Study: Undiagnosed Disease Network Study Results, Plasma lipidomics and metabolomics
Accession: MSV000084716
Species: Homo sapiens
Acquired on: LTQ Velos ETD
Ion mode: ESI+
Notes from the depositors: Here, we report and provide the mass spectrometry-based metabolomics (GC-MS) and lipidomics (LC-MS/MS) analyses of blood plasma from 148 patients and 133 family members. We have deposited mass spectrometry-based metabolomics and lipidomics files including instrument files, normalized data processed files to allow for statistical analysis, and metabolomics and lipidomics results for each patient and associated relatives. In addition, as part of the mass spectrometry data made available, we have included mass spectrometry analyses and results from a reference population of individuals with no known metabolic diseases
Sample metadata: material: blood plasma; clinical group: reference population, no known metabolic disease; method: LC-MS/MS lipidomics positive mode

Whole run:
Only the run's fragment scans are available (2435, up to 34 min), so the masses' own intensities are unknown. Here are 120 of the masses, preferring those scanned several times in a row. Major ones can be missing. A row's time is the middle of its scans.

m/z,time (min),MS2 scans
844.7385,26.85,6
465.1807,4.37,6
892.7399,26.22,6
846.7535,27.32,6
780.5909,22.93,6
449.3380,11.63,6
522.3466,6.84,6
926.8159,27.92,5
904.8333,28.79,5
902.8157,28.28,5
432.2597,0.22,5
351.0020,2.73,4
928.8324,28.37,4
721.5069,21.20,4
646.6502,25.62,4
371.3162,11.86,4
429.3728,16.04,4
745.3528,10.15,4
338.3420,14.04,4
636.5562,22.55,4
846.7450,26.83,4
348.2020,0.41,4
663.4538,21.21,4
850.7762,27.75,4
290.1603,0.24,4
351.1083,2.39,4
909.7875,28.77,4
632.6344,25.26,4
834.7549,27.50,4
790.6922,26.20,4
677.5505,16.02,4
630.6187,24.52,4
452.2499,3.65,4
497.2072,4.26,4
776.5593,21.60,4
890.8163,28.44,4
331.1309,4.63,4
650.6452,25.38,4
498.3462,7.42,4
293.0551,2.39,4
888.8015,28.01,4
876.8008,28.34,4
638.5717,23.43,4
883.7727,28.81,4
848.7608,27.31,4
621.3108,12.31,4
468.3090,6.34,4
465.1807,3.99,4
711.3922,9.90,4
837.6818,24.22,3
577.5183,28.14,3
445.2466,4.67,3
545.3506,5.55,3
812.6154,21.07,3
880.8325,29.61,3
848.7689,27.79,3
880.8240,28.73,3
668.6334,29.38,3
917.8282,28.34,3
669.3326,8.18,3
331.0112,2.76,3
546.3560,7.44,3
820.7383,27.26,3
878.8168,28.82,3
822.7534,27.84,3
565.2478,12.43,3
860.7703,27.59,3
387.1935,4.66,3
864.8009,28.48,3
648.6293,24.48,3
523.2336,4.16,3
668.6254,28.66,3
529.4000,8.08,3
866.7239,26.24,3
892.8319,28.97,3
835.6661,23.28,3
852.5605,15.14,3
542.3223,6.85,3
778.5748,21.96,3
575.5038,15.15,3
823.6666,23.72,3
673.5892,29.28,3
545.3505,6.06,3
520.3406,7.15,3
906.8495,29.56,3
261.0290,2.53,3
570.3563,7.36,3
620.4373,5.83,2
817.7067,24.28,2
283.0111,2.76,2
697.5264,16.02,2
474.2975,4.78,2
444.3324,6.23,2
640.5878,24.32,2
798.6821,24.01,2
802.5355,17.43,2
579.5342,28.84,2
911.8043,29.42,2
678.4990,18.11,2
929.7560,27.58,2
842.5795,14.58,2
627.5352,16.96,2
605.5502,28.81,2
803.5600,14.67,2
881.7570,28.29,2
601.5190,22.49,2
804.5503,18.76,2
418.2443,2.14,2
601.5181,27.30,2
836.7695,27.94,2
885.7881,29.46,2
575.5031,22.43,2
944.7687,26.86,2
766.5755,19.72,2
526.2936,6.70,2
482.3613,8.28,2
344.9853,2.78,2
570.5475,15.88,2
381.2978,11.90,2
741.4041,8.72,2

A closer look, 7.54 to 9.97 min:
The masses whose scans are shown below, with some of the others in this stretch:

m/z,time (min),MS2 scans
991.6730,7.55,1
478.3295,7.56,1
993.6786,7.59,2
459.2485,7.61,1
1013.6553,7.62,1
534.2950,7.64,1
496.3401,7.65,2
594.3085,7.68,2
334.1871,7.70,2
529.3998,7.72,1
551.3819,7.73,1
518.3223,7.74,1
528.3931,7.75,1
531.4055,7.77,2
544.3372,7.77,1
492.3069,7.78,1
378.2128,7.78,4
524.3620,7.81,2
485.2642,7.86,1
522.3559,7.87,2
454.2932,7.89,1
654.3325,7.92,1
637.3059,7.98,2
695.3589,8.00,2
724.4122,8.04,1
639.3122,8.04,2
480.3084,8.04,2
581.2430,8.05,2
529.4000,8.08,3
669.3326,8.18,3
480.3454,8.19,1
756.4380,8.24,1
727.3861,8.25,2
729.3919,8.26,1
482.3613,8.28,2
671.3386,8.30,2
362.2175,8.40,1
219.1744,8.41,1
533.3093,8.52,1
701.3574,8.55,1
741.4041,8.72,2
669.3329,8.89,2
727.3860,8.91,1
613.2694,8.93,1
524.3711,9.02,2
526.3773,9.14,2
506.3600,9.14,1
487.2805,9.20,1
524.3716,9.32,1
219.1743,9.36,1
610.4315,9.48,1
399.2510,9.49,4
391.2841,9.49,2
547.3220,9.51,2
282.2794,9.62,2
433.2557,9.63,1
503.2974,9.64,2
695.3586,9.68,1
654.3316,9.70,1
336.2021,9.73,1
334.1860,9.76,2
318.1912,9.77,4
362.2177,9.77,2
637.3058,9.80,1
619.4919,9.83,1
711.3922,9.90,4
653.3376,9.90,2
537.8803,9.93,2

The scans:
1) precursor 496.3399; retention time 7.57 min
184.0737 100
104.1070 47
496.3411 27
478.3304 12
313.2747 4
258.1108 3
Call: [M+H]+ of LPC 16:0, C24H50NO7P (rule-based lipid annotation).
Fragment ions:
- 496.3411 precursor
- 478.3304 C24H49NO6P+
- 184.0737 C5H15NO4P+
- 104.1070 C5H14NO+

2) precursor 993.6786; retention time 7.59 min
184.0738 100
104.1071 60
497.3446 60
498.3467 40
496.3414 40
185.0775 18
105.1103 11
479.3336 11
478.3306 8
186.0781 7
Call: Best ion formula, uncertain: C48H101N2O14P2+. The selected precursor is its M+2 isotope peak.

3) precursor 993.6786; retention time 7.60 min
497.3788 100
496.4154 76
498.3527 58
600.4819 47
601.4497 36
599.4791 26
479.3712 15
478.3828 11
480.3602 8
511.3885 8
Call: Best ion formula, uncertain: C48H101N2O14P2+. The selected precursor is its M+2 isotope peak.

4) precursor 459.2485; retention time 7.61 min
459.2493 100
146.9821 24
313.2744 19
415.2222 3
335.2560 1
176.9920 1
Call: [M+Na]+ of C21H41O7P; a weak lead is C=COP(=O)(O)OCC(O)COC(=O)CCCCCCCCCCCCCCC or something close to it. Likely class: Glycerophospholipids.
Chance of each structure for C21H41O7P [M+Na]+:
- C=COP(=O)(O)OCC(O)COC(=O)CCCCCCCCCCCCCCC 25%
- CCCCCCCCCCCCCCCC(=O)OCC(O)COP1(=O)OCCO1 (in silico) 10%
- not listed 65%
Fragment ions:
- 459.2493 precursor
- 415.2222 C19H37NaO6P+
- 313.2744 C19H37O3+
- 146.9821 C2H5NaO4P+

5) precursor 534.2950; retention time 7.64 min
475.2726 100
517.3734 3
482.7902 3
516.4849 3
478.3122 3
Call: Appears at about the same time as scan 1, and the two masses fit one molecule, C24H50NO7P, as [M+H]+ there and [M+K]+ here. That would make the ion C24H50KNO7P+.

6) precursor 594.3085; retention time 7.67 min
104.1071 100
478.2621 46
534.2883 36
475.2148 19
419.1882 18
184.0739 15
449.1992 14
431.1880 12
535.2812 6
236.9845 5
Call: Precursor loses C2H4O2 to 534.2883. Small ions: 104.1071 C5H14NO+.

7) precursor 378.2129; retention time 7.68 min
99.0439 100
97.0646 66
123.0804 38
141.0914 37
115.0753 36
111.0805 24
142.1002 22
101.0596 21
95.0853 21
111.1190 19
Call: Formula candidates: C17H32NO8+ 0.72. Top candidate: [M+NH4]+ of C17H28O8. If C17H32NO8+: assigned ions: 141.0914 C8H13O2+, 123.0804 C8H11O+, 115.0753 C6H11O2+, 111.0805 C7H11O+, 101.0596 C5H9O2+, 99.0439 C5H7O2+, 97.0646 C6H9O+, 95.0853 C7H11+.

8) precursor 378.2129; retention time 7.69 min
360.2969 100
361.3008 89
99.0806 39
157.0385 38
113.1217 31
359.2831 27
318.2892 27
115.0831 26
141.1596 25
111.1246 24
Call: Small ions: 99.0806 C6H11O+.

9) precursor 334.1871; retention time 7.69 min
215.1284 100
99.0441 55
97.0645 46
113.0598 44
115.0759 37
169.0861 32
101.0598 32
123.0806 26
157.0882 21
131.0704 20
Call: Best ion formula, uncertain: C15H28NO7+. This scan alone may not settle the call.
Fragment ions:
- 215.1284 C11H19O4+
- 169.0861 C9H13O3+
- 157.0882 C11H11N+•
- 131.0704 C6H11O3+
- 123.0806 C8H11O+
- 115.0759 C6H11O2+
- 113.0598 C6H9O2+
- 101.0598 C5H9O2+
- 99.0441 C5H7O2+
- 97.0645 C6H9O+

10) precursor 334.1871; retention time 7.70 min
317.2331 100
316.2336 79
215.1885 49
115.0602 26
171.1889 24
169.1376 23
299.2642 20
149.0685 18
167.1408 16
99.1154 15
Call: Best ion formula, uncertain: C15H28NO7+. This scan alone may not settle the call.

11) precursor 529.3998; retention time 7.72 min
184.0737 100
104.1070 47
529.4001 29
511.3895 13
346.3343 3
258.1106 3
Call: Formula candidates: C32H53N2O4+ 0.82; C25H58N2O7P+ 0.15. Top candidate: [M+H]+ of C32H52N2O4. If C32H53N2O4+: assigned product ions: 511.3895 C32H51N2O3+, 104.1070 C5H14NO+. Precursor loses H2O to 511.3895.

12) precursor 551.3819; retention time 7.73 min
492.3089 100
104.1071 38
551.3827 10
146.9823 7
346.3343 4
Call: Precursor loses C3H9N to 492.3089. Small ions: 104.1071 C5H14NO+.

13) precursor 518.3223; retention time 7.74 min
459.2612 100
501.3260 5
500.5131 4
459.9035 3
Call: Best ion formula, uncertain: C24H50NNaO7P+. This scan alone may not settle the call. Much of the strong signal is not assigned to this ion.

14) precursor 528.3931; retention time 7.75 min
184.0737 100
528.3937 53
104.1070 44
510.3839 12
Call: Formula candidates: C28H55N3O4P+ 0.08. Precursor loses H2O to 510.3839. Small ions: 104.1070 C5H14NO+.

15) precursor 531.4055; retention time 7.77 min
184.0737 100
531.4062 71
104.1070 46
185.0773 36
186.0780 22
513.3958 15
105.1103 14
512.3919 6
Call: Precursor loses H2O to 513.3958. Small ions: 104.1070 C5H14NO+.

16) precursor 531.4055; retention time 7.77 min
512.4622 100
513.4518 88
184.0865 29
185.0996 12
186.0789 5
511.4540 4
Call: Best ion formula, uncertain: C33H55O5+. This scan alone may not settle the call. Much of the strong signal is not assigned to this ion.

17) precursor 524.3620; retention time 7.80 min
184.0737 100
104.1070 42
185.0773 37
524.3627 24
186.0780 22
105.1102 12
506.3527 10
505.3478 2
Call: Ion formula C26H53NO7P+; adduct and structure open. Likely class: Glycerophospholipids. The selected precursor is its M+2 isotope peak.

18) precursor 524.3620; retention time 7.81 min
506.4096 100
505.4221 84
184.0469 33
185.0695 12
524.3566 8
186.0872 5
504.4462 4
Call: Ion formula C26H53NO7P+; adduct and structure open. The selected precursor is its M+2 isotope peak.

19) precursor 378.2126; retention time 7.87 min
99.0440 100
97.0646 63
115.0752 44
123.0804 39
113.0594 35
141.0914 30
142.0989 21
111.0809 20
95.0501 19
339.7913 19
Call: Best ion formula, uncertain: C17H32NO8+. This spectrum alone may not be enough to confirm it.
Fragment ions:
- 141.0914 C8H13O2+
- 123.0804 C8H11O+
- 115.0752 C6H11O2+
- 113.0594 C6H9O2+
- 111.0809 C7H11O+
- 99.0440 C5H7O2+
- 97.0646 C6H9O+
- 95.0501 C6H7O+

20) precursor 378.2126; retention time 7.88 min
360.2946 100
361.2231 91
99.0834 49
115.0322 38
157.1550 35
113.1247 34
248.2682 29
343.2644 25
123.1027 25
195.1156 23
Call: Unassigned.

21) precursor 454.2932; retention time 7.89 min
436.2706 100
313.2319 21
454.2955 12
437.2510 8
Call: Ion formula C21H45NO7P+; adduct and structure open. This scan alone may not settle the call. Much of the strong signal is not assigned to this ion.

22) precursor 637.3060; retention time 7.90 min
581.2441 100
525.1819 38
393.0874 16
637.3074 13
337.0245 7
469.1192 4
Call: Best ion formula, uncertain: C33H51O8P2+. This ion alone may not settle the call.
Fragment ions:
- 637.3074 precursor
- 581.2441 C29H43O8P2+
- 525.1819 C25H35O8P2+
- 469.1192 C21H27O8P2+
- 393.0874 C15H23O8P2+
- 337.0245 C11H15O8P2+

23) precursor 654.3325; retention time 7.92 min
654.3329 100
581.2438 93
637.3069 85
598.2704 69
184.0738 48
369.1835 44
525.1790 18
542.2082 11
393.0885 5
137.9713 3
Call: Best ion formula, uncertain: C33H54NO8P2+. This scan alone may not settle the call.
Fragment ions:
- 654.3329 precursor
- 637.3069 C33H51O8P2+
- 598.2704 C29H46NO8P2+
- 581.2438 C29H43O8P2+
- 542.2082 C25H38NO8P2+
- 525.1790 C25H35O8P2+
- 393.0885 C15H23O8P2+
- 369.1835 C19H30O5P+
- 184.0738 C5H15NO4P+

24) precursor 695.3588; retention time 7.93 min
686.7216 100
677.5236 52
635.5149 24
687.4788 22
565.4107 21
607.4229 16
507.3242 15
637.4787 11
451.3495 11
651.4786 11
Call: Best ion formula, uncertain: C35H57N2O8P2+. This ion alone may not settle the call.

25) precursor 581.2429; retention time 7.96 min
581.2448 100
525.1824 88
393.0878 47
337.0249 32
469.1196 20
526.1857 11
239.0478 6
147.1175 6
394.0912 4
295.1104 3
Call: Precursor loses C4H8 to 525.1824. Small ions: 147.1175 C11H15+.

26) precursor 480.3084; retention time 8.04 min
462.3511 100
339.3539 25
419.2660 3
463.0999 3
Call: Best ion formula, uncertain: C23H47NO7P+. This scan alone may not settle the call. Much of the strong signal is not assigned to this ion.

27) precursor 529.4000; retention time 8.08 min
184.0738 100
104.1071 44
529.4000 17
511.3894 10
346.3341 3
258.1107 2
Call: Formula candidates: C32H53N2O4+ 0.86; C25H58N2O7P+ 0.12. Top candidate: [M+H]+ of C32H52N2O4. If C32H53N2O4+: peaks explained: 511.3894 C32H51N2O3+, 104.1071 C5H14NO+. Precursor loses H2O to 511.3894.

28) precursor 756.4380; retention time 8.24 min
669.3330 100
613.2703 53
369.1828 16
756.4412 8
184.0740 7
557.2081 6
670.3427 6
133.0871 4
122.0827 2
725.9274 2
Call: Formula candidates: C48H58N3O5+ 0.08.

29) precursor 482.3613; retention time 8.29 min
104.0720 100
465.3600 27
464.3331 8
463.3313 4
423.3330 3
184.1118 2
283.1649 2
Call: Ion formula C24H53NO6P+; adduct and structure open. This scan alone may not settle the call.

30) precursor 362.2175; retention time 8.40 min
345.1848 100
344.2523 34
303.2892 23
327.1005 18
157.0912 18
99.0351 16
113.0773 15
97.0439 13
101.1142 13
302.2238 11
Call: Ion formula C17H32NO7+; adduct and structure open. This scan alone may not settle the call.

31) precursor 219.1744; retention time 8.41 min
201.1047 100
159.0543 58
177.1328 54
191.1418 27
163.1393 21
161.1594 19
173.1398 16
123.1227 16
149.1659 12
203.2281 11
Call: Best ion formula, uncertain: C15H23O+. This scan alone may not settle the call.

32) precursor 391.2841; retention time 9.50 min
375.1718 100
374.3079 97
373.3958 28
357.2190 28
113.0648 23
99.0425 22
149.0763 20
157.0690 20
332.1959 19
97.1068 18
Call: Best ion formula, uncertain: C24H39O4+.

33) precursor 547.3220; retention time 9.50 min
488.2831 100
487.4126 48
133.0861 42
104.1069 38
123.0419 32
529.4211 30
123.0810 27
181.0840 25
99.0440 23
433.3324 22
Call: Small ions: 133.0861 C6H13O3+, 123.0810 C8H11O+, 104.1069 C5H14NO+, 99.0440 C5H7O2+.

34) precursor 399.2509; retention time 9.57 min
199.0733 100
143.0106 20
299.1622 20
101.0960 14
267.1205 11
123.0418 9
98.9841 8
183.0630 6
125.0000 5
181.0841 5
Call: [M+H]+ of C18H39O7P, probably Tri(butoxyethyl)phosphate, CCCCOCCOP(=O)(OCCOCCCC)OCCOCCCC. Likely class: Organic phosphoric acids and derivatives.
Chance of each structure for C18H39O7P [M+H]+:
- Tri(butoxyethyl)phosphate, CCCCOCCOP(=O)(OCCOCCCC)OCCOCCCC 89%
- not listed 11%
Fragment ions:
- 299.1622 C12H28O6P+ (piece *OP(=O)(OCCOCCCC)OCCOCCCC)
- 199.0733 C6H16O5P+
- 143.0106 C2H8O5P+
- 125.0000 C2H6O4P+
- 101.0960 C6H13O+ (piece *CCOCCCC)
- 98.9841 H4O4P+

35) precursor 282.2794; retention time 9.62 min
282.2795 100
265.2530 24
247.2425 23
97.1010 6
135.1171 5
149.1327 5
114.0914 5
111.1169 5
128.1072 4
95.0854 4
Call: A weak lead: FA 18:1 amide, C18H35NO, [M+H]+.
Fragment ions:
- 282.2795 precursor
- 265.2530 C18H33O+
- 247.2425 C18H31+
- 149.1327 C11H17+
- 135.1171 C10H15+
- 128.1072 C7H14NO+
- 114.0914 C6H12NO+
- 111.1169 C8H15+
- 97.1010 C7H13+
- 95.0854 C7H11+

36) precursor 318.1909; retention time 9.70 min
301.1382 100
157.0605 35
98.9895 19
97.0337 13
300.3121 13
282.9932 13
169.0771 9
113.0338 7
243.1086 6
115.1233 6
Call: Ion formula C15H28NO6+; adduct and structure open. This scan alone may not settle the call. Much of the strong signal is not assigned to this ion.

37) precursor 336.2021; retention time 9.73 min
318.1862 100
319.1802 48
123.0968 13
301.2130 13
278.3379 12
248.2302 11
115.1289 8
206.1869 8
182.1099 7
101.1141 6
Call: Best ion formula, uncertain: C15H30NO7+. This ion alone may not settle the call.

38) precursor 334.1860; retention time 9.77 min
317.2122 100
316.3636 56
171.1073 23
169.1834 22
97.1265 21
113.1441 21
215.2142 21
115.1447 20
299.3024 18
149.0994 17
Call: Ion formula C15H28NO7+; adduct and structure open. This scan alone may not settle the call.

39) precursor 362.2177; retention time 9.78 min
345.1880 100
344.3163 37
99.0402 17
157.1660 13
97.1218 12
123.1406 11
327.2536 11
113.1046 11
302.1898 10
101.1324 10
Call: Ion formula C17H32NO7+; adduct and structure open. This scan alone may not settle the call.

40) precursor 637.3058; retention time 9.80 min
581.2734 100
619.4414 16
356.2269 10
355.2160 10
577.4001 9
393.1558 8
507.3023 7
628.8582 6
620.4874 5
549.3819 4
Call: Best ion formula, uncertain: C33H51O8P2+. This scan alone may not settle the call.

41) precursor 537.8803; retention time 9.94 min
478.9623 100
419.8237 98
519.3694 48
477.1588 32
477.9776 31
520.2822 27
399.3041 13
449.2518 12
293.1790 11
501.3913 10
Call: Reads as inorganic or metal-containing ion. This scan alone may not settle the call.

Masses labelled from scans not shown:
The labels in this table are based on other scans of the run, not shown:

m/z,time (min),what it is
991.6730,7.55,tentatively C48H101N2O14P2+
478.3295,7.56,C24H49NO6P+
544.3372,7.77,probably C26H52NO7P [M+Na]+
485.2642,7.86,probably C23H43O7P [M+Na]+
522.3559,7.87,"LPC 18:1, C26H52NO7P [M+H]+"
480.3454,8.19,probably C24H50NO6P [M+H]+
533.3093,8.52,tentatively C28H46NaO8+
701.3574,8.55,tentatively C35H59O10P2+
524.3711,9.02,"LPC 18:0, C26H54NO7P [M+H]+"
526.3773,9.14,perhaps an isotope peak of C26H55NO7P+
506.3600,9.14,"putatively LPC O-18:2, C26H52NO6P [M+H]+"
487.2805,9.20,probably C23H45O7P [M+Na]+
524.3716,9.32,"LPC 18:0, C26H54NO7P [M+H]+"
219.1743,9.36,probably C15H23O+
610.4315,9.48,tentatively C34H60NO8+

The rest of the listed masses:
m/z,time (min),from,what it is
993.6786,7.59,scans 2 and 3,perhaps an isotope peak of C48H101N2O14P2+
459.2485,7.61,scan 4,"tentatively C=COP(=O)(O)OCC(O)COC(=O)CCCCCCCCCCCCCCC or an isomer, C21H41O7P [M+Na]+"
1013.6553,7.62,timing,probably [2M+Na]+ of the molecule that gives 496.3401 (LPC 16:0)
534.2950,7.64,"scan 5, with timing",probably [M+K]+ of the molecule that gives 496.3401 (LPC 16:0)
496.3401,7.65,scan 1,"LPC 16:0, C24H50NO7P [M+H]+"
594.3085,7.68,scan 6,not assigned
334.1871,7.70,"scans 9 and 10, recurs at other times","tentatively C15H28NO7+ (perhaps background, or a peak's tail)"
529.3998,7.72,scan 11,not assigned
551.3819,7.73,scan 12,not assigned
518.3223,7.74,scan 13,tentatively C24H50NNaO7P+ (the spectrum may be mixed)
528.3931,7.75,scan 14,not assigned
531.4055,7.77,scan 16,tentatively C33H55O5+ (the spectrum may be mixed)
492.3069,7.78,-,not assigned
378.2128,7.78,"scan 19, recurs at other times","tentatively C17H32NO8+ (perhaps background, or a peak's tail)"
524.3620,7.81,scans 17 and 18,perhaps an isotope peak of C26H53NO7P+
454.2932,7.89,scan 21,probably C21H45NO7P+ (the spectrum may be mixed)
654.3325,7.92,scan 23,tentatively C33H54NO8P2+
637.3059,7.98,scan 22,tentatively C33H51O8P2+
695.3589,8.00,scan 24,tentatively C35H57N2O8P2+
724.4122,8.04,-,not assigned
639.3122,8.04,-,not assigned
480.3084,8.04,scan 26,tentatively C23H47NO7P+ (the spectrum may be mixed)
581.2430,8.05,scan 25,not assigned
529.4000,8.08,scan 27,not assigned
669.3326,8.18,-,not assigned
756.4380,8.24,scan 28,not assigned
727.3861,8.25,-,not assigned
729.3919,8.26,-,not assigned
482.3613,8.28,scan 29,probably C24H53NO6P+
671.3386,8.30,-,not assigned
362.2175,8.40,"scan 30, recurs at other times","probably C17H32NO7+ (perhaps background, or a peak's tail)"
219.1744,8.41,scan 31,tentatively C15H23O+
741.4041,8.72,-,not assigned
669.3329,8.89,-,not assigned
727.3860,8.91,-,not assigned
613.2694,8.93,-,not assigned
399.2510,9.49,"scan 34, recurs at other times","likely Tri(butoxyethyl)phosphate, C18H39O7P [M+H]+, usually a lab contaminant (perhaps background, or a peak's tail)"
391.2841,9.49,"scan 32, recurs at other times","tentatively C24H39O4+ (perhaps background, or a peak's tail)"
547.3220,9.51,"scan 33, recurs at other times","not assigned (perhaps background, or a peak's tail)"
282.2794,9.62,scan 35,"tentatively FA 18:1 amide, C18H35NO [M+H]+, usually a lab contaminant"
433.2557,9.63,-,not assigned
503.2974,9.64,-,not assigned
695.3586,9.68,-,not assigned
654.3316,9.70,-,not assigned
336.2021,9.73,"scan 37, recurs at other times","tentatively C15H30NO7+ (perhaps background, or a peak's tail)"
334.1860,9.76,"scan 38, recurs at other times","probably C15H28NO7+ (perhaps background, or a peak's tail)"
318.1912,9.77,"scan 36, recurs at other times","probably C15H28NO6+ (the spectrum may be mixed) (perhaps background, or a peak's tail)"
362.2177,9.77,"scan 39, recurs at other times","probably C17H32NO7+ (perhaps background, or a peak's tail)"
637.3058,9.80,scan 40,tentatively C33H51O8P2+
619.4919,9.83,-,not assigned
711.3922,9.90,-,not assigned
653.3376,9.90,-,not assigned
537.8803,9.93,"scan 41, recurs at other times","probably an inorganic or metal-containing ion (perhaps background, or a peak's tail)"

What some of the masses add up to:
- At 7.65 min, 3 masses probably come from one molecule, LPC 16:0 (C24H50NO7P): 496.3401 [M+H]+, 534.2950 [M+K]+ and 1013.6553 [2M+Na]+.